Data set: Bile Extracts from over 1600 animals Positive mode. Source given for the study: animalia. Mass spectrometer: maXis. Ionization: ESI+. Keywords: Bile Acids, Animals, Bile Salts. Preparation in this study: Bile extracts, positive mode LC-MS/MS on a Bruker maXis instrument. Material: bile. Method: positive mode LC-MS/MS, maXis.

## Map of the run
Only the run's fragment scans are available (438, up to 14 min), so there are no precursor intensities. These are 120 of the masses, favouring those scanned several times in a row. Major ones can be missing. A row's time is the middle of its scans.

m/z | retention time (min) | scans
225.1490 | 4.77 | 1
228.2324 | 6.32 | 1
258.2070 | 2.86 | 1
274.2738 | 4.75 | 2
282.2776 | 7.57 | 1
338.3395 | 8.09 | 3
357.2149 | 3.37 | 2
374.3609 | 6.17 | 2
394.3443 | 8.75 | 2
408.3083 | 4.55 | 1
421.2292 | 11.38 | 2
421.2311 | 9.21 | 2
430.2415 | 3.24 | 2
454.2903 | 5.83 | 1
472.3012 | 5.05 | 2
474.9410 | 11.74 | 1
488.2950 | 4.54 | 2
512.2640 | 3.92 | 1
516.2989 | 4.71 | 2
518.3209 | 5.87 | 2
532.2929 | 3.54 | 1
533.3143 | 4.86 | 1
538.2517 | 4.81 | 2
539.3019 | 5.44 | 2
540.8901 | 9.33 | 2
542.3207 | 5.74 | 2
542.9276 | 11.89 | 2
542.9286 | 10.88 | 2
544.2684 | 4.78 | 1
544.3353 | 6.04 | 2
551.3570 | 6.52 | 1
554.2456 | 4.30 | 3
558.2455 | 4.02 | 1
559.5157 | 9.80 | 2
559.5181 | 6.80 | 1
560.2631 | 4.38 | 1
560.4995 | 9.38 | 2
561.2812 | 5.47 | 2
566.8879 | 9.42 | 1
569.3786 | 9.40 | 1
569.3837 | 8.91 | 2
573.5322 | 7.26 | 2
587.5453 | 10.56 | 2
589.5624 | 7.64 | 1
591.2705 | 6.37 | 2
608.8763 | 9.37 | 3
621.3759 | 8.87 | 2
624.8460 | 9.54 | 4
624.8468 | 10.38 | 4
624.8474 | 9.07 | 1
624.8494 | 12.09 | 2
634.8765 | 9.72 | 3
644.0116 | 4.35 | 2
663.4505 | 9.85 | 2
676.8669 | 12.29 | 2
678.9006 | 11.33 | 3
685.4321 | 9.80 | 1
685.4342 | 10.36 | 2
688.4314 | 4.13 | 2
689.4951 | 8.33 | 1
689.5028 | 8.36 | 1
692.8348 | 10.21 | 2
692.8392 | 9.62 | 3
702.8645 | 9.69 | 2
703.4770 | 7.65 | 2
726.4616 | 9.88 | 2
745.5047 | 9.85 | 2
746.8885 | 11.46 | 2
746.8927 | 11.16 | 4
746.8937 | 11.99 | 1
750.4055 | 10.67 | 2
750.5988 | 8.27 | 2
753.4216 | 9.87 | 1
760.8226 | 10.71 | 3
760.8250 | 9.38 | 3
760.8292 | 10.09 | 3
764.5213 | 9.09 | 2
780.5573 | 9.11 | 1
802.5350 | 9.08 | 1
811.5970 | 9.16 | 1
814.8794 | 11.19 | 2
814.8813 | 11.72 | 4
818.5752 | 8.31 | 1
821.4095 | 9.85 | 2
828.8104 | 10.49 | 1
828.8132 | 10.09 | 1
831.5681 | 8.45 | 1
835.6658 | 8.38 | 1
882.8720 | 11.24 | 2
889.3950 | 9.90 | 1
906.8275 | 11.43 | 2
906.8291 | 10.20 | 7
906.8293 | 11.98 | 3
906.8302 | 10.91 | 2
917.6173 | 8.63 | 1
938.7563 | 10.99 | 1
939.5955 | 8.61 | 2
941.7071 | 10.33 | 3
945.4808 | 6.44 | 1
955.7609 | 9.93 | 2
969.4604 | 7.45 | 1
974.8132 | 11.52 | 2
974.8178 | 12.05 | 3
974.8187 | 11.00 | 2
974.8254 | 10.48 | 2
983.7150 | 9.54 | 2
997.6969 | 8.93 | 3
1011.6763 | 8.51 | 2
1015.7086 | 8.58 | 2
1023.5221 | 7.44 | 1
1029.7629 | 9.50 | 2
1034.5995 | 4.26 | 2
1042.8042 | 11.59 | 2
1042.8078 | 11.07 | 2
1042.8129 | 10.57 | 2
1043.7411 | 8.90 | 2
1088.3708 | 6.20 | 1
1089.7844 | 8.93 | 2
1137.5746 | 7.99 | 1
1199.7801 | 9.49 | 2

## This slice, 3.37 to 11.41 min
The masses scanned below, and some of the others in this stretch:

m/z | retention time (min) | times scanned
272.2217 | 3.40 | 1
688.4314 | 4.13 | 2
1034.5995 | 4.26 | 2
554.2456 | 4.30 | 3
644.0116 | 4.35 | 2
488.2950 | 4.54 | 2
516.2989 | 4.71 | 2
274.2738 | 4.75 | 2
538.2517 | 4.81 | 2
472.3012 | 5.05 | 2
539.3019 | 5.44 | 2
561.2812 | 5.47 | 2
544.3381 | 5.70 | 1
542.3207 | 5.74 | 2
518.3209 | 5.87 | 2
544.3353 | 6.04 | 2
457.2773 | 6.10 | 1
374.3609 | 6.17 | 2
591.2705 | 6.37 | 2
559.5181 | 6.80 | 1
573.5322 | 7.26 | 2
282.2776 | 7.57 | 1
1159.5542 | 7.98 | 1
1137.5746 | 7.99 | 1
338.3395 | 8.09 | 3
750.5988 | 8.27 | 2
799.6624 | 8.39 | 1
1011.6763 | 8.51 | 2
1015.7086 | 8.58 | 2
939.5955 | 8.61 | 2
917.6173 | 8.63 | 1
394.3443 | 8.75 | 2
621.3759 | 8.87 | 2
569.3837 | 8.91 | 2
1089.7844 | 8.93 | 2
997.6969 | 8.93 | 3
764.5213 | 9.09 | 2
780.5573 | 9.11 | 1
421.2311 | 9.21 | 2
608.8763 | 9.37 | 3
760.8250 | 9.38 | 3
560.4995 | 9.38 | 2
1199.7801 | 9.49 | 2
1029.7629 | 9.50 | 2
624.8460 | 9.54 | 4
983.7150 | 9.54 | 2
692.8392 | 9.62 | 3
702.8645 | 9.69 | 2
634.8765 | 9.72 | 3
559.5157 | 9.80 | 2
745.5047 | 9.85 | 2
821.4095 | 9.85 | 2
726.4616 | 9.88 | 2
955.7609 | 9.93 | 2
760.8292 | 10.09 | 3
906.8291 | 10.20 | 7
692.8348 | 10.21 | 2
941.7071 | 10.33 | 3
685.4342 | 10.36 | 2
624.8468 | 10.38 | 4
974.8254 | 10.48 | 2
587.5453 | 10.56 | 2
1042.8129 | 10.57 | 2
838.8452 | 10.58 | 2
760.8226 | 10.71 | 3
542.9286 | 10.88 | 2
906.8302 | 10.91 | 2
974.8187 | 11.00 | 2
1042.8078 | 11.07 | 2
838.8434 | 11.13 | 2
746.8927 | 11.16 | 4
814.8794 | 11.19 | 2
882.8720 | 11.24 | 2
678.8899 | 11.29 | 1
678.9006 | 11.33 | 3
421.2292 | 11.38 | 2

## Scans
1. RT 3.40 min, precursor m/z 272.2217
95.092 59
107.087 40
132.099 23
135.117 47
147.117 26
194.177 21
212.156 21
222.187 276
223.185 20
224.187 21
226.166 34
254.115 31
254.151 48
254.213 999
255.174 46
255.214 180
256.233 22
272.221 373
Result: Neutral losses: H2O to 254.213. Tentative formulas, best first: C15H30NO3+ 0.81. Top candidate: [M+H]+ of C15H29NO3. Under C15H30NO3+: fragment formulas: 254.213 C15H28NO2+, 135.117 C10H15+. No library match.

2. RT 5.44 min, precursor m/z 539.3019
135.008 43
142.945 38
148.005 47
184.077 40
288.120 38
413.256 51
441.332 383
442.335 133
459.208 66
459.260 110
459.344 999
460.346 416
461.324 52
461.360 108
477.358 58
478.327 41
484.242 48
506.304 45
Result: Likely formula C27H48O7S ([M+Na]+, ion C27H48NaO7S+). (p = 0.83). Class: Steroids and steroid derivatives.
Peak assignments:
441.332 C27H46NaO3+ loss of H2O4S
459.344 C27H48NaO4+ loss of SO3
461.324 C26H46NaO5+ loss of CH2O2S

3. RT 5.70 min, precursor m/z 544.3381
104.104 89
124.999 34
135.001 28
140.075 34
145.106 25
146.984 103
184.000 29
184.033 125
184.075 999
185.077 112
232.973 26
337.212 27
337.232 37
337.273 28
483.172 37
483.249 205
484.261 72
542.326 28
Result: Likely formula C28H50NO7P ([M+H]+, ion C28H51NO7P+). (p = 0.90). Class: Glycerophospholipids.
Peak assignments:
146.984 C4H4O4P+
184.075 C12H10NO+

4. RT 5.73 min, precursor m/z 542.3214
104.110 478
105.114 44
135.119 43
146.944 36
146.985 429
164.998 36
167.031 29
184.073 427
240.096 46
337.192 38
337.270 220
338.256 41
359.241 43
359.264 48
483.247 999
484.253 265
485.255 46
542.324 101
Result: Likely formula C26H50NO7P ([M+Na]+, ion C26H50NNaO7P+). (p = 0.95). Class: Glycerophospholipids.
Peak assignments:
337.270 C19H38NaO3+
483.247 C23H41NaO7P+ loss of C3H9N
542.324 C26H50NNaO7P+ precursor

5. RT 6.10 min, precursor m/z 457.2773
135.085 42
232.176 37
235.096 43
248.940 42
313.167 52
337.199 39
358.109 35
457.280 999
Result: Ion formula probably C22H42NaO8+. Another ion of the same compound would help confirm this.

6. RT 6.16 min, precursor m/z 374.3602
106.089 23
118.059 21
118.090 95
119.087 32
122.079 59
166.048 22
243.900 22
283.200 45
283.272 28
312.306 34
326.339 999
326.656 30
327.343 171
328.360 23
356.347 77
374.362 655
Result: Tentative formulas, best first: C22H48NO3+ 0.66. Top candidate: [M+H]+ of C22H47NO3. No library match.

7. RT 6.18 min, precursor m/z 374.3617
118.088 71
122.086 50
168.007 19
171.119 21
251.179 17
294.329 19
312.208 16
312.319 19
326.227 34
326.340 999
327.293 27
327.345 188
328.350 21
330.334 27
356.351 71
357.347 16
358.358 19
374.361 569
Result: Tentative formulas, best first: C22H48NO3+ 0.81. Top candidate: [M+H]+ of C22H47NO3. Under C22H48NO3+: fragment formulas: 356.351 C22H46NO2+, 326.340 C21H44NO+. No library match.

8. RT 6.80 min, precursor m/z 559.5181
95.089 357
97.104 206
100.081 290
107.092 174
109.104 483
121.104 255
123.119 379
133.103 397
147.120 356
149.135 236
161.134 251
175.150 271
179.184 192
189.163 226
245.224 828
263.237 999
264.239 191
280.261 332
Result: Ion formula probably C36H67N2O2+. Another ion of the same compound would help confirm this. Much of the strong signal is not assigned to this ion.

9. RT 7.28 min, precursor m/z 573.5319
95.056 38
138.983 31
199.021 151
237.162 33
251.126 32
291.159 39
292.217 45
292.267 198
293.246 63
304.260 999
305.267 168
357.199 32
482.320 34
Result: Likely formula C35H70N2O2 ([M+Na]+, ion C35H70N2NaO2+). Another ion of the same compound would help confirm this. (p = 0.72).
Peak assignments:
304.260 C18H35NNaO+

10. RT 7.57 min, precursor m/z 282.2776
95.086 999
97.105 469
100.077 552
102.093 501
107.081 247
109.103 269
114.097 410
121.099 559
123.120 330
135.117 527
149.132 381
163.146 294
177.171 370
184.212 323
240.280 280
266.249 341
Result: Ion formula probably C18H36NO+. Much of the strong signal is not assigned to this ion.

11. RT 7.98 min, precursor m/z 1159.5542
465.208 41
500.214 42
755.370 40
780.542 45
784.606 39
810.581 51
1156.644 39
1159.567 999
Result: Ion formula probably C72H80NaO12+. Another ion of the same compound would help confirm this.

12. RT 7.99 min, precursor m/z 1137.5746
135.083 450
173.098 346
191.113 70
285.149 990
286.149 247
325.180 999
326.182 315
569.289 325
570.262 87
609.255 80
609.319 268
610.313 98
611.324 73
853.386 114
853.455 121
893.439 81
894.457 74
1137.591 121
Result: Likely formula C72H80O12 ([M+H]+, ion C72H81O12+). (p = 0.75).
Peak assignments:
285.149 C18H21O3+
325.180 C21H25O3+
853.386 C53H57O10+

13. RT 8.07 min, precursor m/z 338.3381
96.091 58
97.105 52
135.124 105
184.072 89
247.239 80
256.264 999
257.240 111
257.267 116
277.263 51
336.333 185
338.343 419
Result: [M+H]+ of C22H43NO; probably N-cyclohexylhexadecanamide, CCCCCCCCCCCCCCCC(=O)NC1CCCCC1 or a near isomer. (p = 0.70). Class: Fatty Acyls. A better scan would help confirm this.
Peak assignments:
256.264 C16H34NO+ loss of C6H10
338.343 C22H44NO+ precursor

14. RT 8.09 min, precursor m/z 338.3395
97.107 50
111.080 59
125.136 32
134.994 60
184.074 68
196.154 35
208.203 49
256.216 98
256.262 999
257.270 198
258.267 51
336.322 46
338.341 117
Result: [M+H]+ of C22H43NO; probably N-cyclohexylhexadecanamide, CCCCCCCCCCCCCCCC(=O)NC1CCCCC1 or a near isomer. (p = 0.71). Class: Fatty Acyls.
Peak assignments:
111.080 C7H11O+
256.262 C16H34NO+ loss of C6H10
338.341 C22H44NO+ precursor

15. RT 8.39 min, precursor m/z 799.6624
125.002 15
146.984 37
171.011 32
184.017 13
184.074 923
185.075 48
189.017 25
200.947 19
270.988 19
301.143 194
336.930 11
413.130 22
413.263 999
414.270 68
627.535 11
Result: The ion is C46H92N2O6P+.

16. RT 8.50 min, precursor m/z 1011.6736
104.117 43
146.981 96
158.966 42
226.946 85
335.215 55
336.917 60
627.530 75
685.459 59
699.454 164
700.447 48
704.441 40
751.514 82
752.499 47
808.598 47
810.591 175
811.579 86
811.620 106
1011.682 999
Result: Neutral losses: C8H13NO5 to 808.598. Small ions: 104.117 C4H14N3+. Formula: undetermined. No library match.

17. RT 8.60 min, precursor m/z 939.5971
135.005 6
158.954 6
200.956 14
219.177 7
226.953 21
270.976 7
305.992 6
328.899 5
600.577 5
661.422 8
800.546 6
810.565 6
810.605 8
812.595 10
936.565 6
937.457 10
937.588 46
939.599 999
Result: Ion formula probably C49H89NaO13P+. A better scan would help confirm this.

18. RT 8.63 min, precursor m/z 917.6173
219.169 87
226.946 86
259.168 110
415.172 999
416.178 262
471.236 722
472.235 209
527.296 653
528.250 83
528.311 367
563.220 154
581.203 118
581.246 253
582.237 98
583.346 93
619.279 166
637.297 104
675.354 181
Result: [M+H]+ of C56H84O10; best candidate, uncertain: CC(C)(C)c1cc(CCC(=O)OCC(CO)(COC(=O)CCc2cc(C(C)(C)C)c(O)c(C(C)(C)C)c2)COC(=O)CCc2cc(C(C)(C)C)c(O)c(C(C)(C)C)c2)cc(C(C)(C)C)c1O. A better scan would help confirm this. (p = 0.64).
Structure candidates for C56H84O10 [M+H]+, most likely first:
CC(C)(C)c1cc(CCC(=O)OCC(CO)(COC(=O)CCc2cc(C(C)(C)C)c(O)c(C(C)(C)C)c2)COC(=O)CCc2cc(C(C)(C)C)c(O)c(C(C)(C)C)c2)cc(C(C)(C)C)c1O 0.64
not listed 0.36
Peak assignments:
259.168 C17H23O2+
471.236 C27H35O7+
527.296 C31H43O7+
583.346 C31H51O10+
637.297 C36H45O10+
675.354 C40H51O9+

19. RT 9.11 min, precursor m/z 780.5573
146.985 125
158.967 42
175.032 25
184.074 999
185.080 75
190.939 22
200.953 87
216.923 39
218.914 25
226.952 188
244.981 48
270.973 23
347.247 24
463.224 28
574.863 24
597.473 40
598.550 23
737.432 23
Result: Tentatively the lipid PC 36:5 (C44H78NO8P, [M+H]+). A better scan would help confirm this. (p = 0.64).
Peak assignments:
146.985 C4H4O4P+

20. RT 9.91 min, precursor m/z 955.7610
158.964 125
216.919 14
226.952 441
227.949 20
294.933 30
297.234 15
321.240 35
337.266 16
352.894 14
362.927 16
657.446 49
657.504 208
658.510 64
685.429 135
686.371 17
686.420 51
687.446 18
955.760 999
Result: Ion formula probably C57H104NaO9+. A better scan would help confirm this.

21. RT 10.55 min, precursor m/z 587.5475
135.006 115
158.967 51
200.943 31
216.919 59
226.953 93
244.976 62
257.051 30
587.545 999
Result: Reads as inorganic or metal-containing ion. A better scan would help confirm this. (p = 0.78)

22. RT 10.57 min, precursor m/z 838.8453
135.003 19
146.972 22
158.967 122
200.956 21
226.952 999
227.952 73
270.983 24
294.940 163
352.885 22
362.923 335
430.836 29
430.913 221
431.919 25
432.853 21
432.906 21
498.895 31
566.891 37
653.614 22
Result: Likely salt cluster ion: C12H8O20F6Na11+. (p = 0.89)

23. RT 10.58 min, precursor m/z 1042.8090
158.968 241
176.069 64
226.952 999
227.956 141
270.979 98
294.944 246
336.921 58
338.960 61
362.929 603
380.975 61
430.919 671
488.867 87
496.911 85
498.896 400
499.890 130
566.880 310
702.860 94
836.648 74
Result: Likely salt cluster ion: C15H11O26F6Na14+. (p = 0.94)

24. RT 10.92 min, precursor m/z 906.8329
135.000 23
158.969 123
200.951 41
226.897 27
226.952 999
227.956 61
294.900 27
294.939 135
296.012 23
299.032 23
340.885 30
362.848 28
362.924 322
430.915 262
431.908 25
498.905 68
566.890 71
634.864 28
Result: Likely salt cluster ion: C13H9O22F6Na12+. A better scan would help confirm this. (p = 0.74)

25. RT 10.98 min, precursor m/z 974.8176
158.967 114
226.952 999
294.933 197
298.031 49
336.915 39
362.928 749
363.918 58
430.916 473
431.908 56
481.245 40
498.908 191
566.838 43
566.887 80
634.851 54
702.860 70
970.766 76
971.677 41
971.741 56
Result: Reads as salt cluster ion. (p = 0.65)

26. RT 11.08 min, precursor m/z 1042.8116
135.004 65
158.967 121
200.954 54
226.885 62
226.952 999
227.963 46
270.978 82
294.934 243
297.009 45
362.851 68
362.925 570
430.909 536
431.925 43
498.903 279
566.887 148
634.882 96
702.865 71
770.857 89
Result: Likely salt cluster ion: C15H13O28F3Na15+. (p = 0.95)

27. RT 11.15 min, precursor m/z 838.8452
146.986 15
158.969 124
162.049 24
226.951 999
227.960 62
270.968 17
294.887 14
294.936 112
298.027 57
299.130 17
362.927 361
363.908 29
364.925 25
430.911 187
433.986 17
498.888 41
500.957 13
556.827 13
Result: Likely salt cluster ion: C12H8O20F6Na11+. (p = 0.89)

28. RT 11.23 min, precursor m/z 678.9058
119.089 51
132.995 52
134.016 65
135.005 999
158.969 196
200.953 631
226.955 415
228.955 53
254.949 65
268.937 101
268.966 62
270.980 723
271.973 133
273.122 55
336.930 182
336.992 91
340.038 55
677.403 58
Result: Reads as inorganic or metal-containing ion. (p = 0.80)

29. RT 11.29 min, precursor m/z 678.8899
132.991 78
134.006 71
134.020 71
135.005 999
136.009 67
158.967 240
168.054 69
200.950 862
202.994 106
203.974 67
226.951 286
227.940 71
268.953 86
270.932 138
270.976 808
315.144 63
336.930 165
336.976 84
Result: Reads as inorganic or metal-containing ion. (p = 0.80)

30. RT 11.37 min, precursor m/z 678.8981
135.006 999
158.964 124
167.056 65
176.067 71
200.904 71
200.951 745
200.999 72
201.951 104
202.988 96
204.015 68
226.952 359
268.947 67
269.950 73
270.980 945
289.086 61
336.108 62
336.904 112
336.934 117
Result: Reads as inorganic or metal-containing ion. A better scan would help confirm this. (p = 0.78)

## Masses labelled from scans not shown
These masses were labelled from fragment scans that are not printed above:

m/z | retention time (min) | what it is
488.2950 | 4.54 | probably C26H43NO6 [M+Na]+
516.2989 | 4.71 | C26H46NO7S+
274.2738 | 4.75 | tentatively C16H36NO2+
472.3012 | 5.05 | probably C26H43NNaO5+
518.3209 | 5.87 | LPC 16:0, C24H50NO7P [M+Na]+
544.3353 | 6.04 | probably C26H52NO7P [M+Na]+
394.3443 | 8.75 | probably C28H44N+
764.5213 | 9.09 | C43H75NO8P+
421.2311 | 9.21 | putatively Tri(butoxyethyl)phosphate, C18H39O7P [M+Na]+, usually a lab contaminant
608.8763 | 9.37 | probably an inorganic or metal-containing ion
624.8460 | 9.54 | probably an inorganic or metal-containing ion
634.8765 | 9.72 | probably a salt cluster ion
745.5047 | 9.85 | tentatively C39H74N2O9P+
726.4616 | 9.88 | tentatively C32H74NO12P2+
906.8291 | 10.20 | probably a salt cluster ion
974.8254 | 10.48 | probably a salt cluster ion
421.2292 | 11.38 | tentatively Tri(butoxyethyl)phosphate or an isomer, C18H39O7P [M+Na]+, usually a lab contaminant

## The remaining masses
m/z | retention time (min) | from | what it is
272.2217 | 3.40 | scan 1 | unlabelled
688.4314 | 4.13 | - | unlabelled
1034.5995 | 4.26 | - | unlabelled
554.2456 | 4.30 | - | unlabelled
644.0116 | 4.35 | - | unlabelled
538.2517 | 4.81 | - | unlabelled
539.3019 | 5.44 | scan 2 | probably C27H48O7S [M+Na]+
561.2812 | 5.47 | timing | probably [M+2Na-H]+ of the molecule that gives 539.3019 (C27H48O7S)
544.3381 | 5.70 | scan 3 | probably C28H50NO7P [M+H]+
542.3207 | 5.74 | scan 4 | probably C26H50NO7P [M+Na]+
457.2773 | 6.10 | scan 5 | tentatively C22H42NaO8+
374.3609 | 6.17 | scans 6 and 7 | unlabelled
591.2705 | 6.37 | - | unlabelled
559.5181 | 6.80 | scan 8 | tentatively C36H67N2O2+ (the spectrum may be mixed)
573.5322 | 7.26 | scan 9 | probably C35H70N2O2 [M+Na]+
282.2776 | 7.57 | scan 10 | tentatively C18H36NO+ (the spectrum may be mixed)
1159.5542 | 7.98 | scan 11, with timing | probably [M+Na]+ of the molecule that gives 1137.5746 (C72H80O12)
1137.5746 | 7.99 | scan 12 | probably C72H80O12 [M+H]+
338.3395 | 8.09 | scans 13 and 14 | likely N-cyclohexylhexadecanamide or an isomer, C22H43NO [M+H]+, usually a lab contaminant
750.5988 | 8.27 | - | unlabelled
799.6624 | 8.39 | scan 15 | probably C46H92N2O6P+
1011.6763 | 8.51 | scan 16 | unlabelled
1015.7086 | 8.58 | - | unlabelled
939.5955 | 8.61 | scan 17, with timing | tentatively C49H89NaO13P+, though it may just be [M+Na]+ of the molecule that gives 917.6173 (C56H84O10), usually a lab contaminant
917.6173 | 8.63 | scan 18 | tentatively CC(C)(C)c1cc(CCC(=O)OCC(CO)(COC(=O)CCc2cc(C(C)(C)C)c(O)c(C(C)(C)C)c2)COC(=O)CCc2cc(C(C)(C)C)c(O)c(C(C)(C)C)c2)cc(C(C)(C)C)c1O, C56H84O10 [M+H]+, usually a lab contaminant
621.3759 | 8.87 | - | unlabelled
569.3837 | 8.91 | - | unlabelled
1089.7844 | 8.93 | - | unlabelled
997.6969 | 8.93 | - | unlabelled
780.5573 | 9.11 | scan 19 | tentatively PC 36:5, C44H78NO8P [M+H]+
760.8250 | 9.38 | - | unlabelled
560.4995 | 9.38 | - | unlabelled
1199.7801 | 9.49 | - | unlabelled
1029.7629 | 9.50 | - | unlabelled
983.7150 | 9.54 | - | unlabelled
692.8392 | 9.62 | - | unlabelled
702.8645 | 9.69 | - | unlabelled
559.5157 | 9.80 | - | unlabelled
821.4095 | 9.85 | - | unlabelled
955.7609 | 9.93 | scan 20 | tentatively C57H104NaO9+
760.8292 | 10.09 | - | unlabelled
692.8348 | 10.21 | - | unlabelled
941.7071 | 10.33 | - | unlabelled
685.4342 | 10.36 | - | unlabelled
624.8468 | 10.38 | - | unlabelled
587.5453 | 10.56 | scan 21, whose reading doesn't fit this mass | unlabelled
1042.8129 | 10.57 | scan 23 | probably a salt cluster ion
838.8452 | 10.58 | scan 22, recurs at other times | probably a salt cluster ion (perhaps background, or a peak's tail)
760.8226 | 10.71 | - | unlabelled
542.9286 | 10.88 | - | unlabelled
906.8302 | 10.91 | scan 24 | probably a salt cluster ion
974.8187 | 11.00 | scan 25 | probably a salt cluster ion
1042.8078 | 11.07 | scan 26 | probably a salt cluster ion
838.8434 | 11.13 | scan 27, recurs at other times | probably a salt cluster ion (perhaps background, or a peak's tail)
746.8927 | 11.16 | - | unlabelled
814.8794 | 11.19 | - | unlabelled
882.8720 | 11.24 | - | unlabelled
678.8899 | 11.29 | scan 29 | probably an inorganic or metal-containing ion
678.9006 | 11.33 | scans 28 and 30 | probably an inorganic or metal-containing ion

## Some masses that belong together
- At 5.44 min, 2 masses probably come from one molecule, C27H48O7S: 539.3019 [M+Na]+ and 561.2812 [M+2Na-H]+.
- At 7.99 min, 2 masses probably come from one molecule, C72H80O12: 1137.5746 [M+H]+ and 1159.5542 [M+Na]+.